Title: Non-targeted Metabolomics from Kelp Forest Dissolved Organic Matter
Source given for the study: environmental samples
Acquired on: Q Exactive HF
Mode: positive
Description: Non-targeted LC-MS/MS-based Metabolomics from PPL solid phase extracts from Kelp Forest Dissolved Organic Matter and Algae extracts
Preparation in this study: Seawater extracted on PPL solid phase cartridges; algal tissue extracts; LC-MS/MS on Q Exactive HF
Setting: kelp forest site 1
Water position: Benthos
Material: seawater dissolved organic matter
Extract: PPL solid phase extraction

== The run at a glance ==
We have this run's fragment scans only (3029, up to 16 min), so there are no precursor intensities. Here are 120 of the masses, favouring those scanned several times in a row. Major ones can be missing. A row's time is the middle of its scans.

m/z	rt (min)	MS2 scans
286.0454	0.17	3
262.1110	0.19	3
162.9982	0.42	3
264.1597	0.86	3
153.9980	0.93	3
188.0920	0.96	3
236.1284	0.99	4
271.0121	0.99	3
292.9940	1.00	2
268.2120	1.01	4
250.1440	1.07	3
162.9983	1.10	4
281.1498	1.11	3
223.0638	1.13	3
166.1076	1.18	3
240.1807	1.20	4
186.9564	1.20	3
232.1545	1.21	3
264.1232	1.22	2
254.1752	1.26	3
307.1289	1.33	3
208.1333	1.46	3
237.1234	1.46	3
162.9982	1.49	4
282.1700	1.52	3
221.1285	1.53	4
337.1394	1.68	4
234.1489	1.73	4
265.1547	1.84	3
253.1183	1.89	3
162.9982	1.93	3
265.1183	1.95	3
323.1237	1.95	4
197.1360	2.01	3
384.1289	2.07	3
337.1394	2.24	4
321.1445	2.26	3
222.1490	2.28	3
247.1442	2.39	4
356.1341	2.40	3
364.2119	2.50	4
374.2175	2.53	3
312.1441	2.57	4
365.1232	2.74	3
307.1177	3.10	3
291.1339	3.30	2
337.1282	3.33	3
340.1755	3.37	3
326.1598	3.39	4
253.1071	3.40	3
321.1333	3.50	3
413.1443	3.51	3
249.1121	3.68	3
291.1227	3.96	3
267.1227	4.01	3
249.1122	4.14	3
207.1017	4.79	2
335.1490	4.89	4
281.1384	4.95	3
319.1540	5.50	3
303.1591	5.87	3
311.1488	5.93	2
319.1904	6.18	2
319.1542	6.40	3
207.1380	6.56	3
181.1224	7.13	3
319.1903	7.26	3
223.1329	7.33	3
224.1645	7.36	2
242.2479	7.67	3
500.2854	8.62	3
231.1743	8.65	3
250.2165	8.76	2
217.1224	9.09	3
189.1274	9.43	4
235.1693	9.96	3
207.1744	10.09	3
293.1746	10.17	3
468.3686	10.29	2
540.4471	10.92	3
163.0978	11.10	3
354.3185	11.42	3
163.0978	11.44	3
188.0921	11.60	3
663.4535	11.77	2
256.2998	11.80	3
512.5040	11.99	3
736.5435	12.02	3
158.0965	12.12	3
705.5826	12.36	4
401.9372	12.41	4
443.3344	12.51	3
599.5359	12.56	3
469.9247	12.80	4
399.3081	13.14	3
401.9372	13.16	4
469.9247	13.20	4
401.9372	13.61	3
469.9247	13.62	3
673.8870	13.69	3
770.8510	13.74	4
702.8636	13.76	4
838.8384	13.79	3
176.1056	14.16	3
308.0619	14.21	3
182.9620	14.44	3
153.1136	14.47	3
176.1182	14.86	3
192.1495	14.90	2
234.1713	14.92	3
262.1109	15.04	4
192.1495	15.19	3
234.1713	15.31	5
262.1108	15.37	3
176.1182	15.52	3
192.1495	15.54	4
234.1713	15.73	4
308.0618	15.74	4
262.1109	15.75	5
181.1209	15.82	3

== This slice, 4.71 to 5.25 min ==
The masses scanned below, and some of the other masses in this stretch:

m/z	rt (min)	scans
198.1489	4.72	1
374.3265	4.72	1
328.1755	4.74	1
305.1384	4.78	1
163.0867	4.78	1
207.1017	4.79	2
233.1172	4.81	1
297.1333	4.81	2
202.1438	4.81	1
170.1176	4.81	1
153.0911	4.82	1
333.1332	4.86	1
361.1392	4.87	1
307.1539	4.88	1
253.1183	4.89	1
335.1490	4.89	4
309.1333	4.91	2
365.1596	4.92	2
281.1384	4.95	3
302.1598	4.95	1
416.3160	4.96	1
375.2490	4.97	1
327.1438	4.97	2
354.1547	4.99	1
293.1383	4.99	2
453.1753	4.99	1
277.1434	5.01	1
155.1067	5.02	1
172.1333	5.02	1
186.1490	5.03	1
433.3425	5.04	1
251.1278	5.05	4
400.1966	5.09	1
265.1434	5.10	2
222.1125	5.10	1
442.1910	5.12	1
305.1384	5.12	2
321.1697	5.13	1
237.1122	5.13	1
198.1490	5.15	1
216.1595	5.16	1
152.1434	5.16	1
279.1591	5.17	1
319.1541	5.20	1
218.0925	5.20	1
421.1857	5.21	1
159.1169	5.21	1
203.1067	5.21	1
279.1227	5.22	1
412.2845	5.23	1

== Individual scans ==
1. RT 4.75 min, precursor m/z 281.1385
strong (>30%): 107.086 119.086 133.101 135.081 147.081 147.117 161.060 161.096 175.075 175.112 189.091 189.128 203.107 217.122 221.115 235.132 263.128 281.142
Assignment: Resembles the [M+H-H2O]+ spectrum of artemisinin (CC1CCC2C(C)C(=O)OC3OC4(C)CCC1C32OO4, m/z 265.1434); the precursor differs by +O. Ion formula C15H21O5+. The formula is firmer than the structure.

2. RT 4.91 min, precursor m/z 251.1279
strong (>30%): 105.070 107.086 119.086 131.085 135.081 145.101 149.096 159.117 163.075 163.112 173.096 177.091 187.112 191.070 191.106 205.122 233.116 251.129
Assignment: Precursor loses CH2O2 to 205.122, C2H4O2 to 191.106, C5H8O4 to 119.086, C6H10O4 to 105.070. Assigned ions: 205.122 C13H17O2+, 191.106 C12H15O2+. Likely formula C14H18O4 ([M+H]+, ion C14H19O4+).

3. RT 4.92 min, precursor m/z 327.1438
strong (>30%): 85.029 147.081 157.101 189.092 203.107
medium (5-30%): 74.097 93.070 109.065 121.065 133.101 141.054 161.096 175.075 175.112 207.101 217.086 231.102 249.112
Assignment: Likely formula C16H22O7 ([M+H]+, ion C16H23O7+).
Possible structures for C16H22O7 [M+H]+ (probability):
- Boletunone A, COCC1=CCC2(C)C(O)C3C(C)COC(=O)C3OC2(O)C1=O (15%)
- COC(=O)C1=CCCC2(C)OC2C2OC(=O)C(C)C2C(O)C1O (4%)
- none of these (81%)

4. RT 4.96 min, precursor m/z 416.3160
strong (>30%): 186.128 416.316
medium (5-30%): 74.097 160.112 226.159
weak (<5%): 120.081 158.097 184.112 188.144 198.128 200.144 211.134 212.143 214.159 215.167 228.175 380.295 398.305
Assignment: Ion formula C26H42NO3+; adduct and structure open.

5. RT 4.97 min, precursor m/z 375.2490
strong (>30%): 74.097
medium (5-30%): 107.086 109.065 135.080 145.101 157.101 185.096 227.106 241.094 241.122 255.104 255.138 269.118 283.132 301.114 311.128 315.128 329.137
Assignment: Low-mass fragments fit 157.101 C12H13+, 135.080 C9H11O+, 109.065 C7H9O+, 107.086 C8H11+, 74.097 C4H12N+. Tentative formulas, best first: C18H35N2O6+ 0.15.

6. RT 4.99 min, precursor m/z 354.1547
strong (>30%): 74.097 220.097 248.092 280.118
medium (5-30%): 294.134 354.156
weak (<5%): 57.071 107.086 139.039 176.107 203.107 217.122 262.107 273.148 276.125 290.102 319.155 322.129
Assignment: Peaks explained: 280.118 C14H18NO5+, 248.092 C13H14NO4+, 220.097 C12H14NO3+, 74.097 C4H12N+. Likely formula C17H23NO7 ([M+H]+, ion C17H24NO7+).

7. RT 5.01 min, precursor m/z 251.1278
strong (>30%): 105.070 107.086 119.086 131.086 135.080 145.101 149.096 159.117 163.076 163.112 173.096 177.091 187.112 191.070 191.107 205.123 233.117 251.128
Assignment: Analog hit: parthenolide | C=C1C(=O)OC2C1CCC(C)=CCCC1(C)OC21 | [M+H]+ | delta +1.9793 | +O -CH2. Likely C14H18O4, observed as [M+H]+. The link is tentative.

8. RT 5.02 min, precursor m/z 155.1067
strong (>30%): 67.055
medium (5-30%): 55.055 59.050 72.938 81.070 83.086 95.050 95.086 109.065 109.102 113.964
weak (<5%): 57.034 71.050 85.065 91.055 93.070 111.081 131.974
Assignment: Assigned product ions: 109.102 C8H13+, 67.055 C5H7+. Likely formula C9H14O2 ([M+H]+, ion C9H15O2+).

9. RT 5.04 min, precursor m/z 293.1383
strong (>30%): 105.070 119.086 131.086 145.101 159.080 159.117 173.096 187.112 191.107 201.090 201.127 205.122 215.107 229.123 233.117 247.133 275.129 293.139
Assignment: Ion formula C16H21O5+; adduct and structure open.

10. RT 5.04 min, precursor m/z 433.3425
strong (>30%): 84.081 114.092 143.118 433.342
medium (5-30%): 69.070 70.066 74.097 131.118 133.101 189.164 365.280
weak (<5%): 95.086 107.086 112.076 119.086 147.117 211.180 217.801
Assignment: Ion formula C26H45N2O3+; adduct and structure open.

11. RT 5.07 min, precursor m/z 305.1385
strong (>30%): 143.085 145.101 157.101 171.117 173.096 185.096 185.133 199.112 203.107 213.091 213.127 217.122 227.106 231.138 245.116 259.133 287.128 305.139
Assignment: Fragments: 259.133 C16H19O3+, 185.096 C13H13O+. Ion formula C17H21O5+; adduct and structure open.

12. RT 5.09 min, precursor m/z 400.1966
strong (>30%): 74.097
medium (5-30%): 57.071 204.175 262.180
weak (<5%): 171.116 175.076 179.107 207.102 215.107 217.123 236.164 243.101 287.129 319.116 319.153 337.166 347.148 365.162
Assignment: Peaks explained: 262.180 C16H24NO2+, 204.175 C14H22N+, 57.071 C4H9+. Tentative composition C19H30NO8+.

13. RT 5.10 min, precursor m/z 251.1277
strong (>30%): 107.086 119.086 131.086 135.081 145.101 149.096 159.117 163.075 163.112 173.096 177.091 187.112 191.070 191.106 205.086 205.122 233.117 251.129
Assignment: Precursor loses H2O to 233.117, CH2O2 to 205.122, C2H4O2 to 191.106, CH2O2 + H2O to 187.112. Likely formula C14H18O4 ([M+H]+, ion C14H19O4+).

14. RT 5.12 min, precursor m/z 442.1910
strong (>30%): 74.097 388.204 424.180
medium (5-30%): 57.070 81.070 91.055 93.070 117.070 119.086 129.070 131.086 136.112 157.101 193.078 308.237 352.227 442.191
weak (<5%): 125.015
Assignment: Precursor loses H2O to 424.180. Low-mass fragments fit 157.101 C12H13+, 136.112 C9H14N+, 117.070 C9H9+, 93.070 C7H9+, 74.097 C4H12N+. Tentative formulas, best first: C23H34Cl2NO3+ 0.24.

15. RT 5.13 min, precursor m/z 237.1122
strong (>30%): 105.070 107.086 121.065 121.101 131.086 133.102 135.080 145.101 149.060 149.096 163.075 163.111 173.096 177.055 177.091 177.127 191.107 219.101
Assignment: Precursor loses H2O to 219.101, CH2O2 to 191.107, C2H4O2 to 177.091, C2H2O3 to 163.111. Low-mass fragments fit 149.096 C10H13O+, 145.101 C11H13+, 135.080 C9H11O+, 131.086 C10H11+, 107.086 C8H11+.

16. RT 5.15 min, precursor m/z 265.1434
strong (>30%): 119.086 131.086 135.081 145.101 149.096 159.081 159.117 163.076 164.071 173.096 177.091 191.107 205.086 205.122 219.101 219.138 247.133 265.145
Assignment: Precursor loses H2O to 247.133, CH2O2 to 219.138, C2H4O2 to 205.122, C6H10O4 to 119.086. Likely formula C15H20O4 ([M+H]+, ion C15H21O4+).

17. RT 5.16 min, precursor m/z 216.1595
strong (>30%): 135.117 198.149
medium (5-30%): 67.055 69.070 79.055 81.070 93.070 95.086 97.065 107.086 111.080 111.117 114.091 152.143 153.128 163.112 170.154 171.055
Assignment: Fragments: 198.149 C11H20NO2+, 152.143 C10H18N+, 135.117 C10H15+. Level 3: related to the [M+H]+ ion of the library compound, CCCC(C)CC(CN)CC(=O)O, with +CO (+27.9949 Da). Ion C11H22NO3+, neutral C11H21NO3. Treat the relationship as a lead only.

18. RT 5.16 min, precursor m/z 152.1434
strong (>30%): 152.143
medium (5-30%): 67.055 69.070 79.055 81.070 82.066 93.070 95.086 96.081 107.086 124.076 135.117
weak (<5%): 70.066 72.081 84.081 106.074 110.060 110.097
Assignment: Ion formula C10H18N+; adduct and structure open.

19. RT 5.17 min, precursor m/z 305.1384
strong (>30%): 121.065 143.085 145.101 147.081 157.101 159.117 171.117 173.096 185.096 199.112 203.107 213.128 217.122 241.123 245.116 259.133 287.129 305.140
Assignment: Fragment formulas: 287.129 C17H19O4+, 259.133 C16H19O3+, 173.096 C12H13O+. Ion formula C17H21O5+; adduct and structure open.

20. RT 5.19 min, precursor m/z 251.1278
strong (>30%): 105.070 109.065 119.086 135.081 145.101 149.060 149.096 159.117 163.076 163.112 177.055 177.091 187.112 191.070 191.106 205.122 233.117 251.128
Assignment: Precursor loses H2O to 233.117, CH2O2 to 205.122, C2H4O2 to 191.106, C5H8O4 to 119.086. Likely formula C14H18O4 ([M+H]+, ion C14H19O4+).

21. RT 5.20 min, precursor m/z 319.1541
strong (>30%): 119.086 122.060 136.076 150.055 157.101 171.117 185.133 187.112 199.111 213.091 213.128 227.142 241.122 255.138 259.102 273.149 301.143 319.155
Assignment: Precursor loses H2O to 301.143, CH2O2 to 273.149, CH2O2 + H2O to 255.138, C6H10O5 to 157.101. Ion formula C18H23O5+; adduct and structure open.

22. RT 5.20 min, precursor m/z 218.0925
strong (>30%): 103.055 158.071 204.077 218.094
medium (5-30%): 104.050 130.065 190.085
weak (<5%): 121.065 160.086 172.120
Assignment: Likely formula C11H11N3O2 ([M+H]+, ion C11H12N3O2+).
Possible structures for C11H11N3O2 [M+H]+ (probability):
- COC(=O)c1nnc2cc(C)c(C)cc2n1 (in silico) (14%)
- none of these (86%)

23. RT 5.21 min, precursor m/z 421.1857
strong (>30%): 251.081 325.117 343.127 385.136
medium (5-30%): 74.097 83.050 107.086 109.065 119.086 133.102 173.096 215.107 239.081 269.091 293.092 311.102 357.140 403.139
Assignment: Tentative composition C22H29O8+. The call may need more than this one scan. Much of the strong signal is not assigned to this ion.

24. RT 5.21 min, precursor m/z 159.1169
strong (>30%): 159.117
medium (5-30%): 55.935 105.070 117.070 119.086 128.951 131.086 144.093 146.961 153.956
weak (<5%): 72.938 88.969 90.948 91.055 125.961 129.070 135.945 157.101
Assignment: Precursor loses C2H4 to 131.086, C3H6 to 117.070, C5H8 to 91.055. Ion formula C12H15+; adduct and structure open.

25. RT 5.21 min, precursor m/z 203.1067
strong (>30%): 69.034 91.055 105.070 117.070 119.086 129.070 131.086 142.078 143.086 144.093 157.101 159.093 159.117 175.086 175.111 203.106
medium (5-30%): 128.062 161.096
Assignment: Precursor loses CO to 175.111, CO2 to 159.117, CH2O2 to 157.101, C2H4O2 to 143.086. Ion formula C13H15O2+; adduct and structure open.

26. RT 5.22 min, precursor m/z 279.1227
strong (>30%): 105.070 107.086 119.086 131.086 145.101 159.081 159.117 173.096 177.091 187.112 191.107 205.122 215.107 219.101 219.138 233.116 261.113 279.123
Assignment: Peaks explained: 191.107 C12H15O2+, 173.096 C12H13O+, 145.101 C11H13+. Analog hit: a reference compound | CC(C(=O)O)=C1CCC2(C)CCC(=O)C(C)C2C1=O | [M+H]+ | delta +13.9793 | +O -H2. Ion C15H19O5+, neutral C15H18O5. The link is tentative.

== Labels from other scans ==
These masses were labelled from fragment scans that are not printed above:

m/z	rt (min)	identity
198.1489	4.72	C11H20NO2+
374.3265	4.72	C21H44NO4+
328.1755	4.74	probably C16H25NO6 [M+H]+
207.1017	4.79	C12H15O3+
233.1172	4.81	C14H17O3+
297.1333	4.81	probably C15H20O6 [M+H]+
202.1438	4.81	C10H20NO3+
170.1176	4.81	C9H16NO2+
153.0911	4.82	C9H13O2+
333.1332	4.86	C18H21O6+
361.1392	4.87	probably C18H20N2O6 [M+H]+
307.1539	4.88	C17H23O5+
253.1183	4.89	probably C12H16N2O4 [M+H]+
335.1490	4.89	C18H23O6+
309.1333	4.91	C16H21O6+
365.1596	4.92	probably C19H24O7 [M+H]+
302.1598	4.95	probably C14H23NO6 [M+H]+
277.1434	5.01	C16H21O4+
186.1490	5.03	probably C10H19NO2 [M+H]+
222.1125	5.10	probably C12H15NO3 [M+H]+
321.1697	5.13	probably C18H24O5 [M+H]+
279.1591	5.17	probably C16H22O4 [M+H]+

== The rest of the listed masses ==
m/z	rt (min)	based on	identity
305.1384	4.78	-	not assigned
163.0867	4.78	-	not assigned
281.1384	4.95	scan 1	C15H21O5+
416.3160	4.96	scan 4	C26H42NO3+
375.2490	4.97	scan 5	not assigned
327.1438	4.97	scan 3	probably C16H22O7 [M+H]+
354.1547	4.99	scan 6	probably C17H23NO7 [M+H]+
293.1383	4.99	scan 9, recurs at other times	C16H21O5+ (perhaps background, or a peak's tail)
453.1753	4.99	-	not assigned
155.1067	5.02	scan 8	probably C9H14O2 [M+H]+
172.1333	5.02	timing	probably [M+NH4]+ of the molecule that gives 155.1067 (C9H14O2)
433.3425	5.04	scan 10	C26H45N2O3+
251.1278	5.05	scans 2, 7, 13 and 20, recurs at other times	probably C14H18O4 [M+H]+ (perhaps background, or a peak's tail)
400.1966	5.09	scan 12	tentatively C19H30NO8+
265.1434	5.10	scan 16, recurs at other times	probably C15H20O4 [M+H]+ (perhaps background, or a peak's tail)
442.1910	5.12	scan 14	not assigned
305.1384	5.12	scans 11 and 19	C17H21O5+
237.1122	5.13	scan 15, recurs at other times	not assigned (perhaps background, or a peak's tail)
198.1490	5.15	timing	probably [M+H-H2O]+ of the molecule that gives 216.1595 (C11H21NO3)
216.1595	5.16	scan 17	probably C11H21NO3 [M+H]+
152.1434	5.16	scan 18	C10H18N+
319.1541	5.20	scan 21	C18H23O5+
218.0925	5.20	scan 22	probably C11H11N3O2 [M+H]+
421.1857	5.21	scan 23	tentatively C22H29O8+ (the spectrum may be mixed)
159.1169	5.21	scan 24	probably C12H15+
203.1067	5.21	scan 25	C13H15O2+
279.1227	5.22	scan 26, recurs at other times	probably C15H18O5 [M+H]+ (perhaps background, or a peak's tail)
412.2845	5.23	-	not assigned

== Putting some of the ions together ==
- At 5.02 min, 2 masses probably come from one molecule, C9H14O2: 155.1067 [M+H]+ and 172.1333 [M+NH4]+.
- At 5.16 min, 2 masses probably come from one molecule, C11H21NO3: 216.1595 [M+H]+ and 198.1490 [M+H-H2O]+.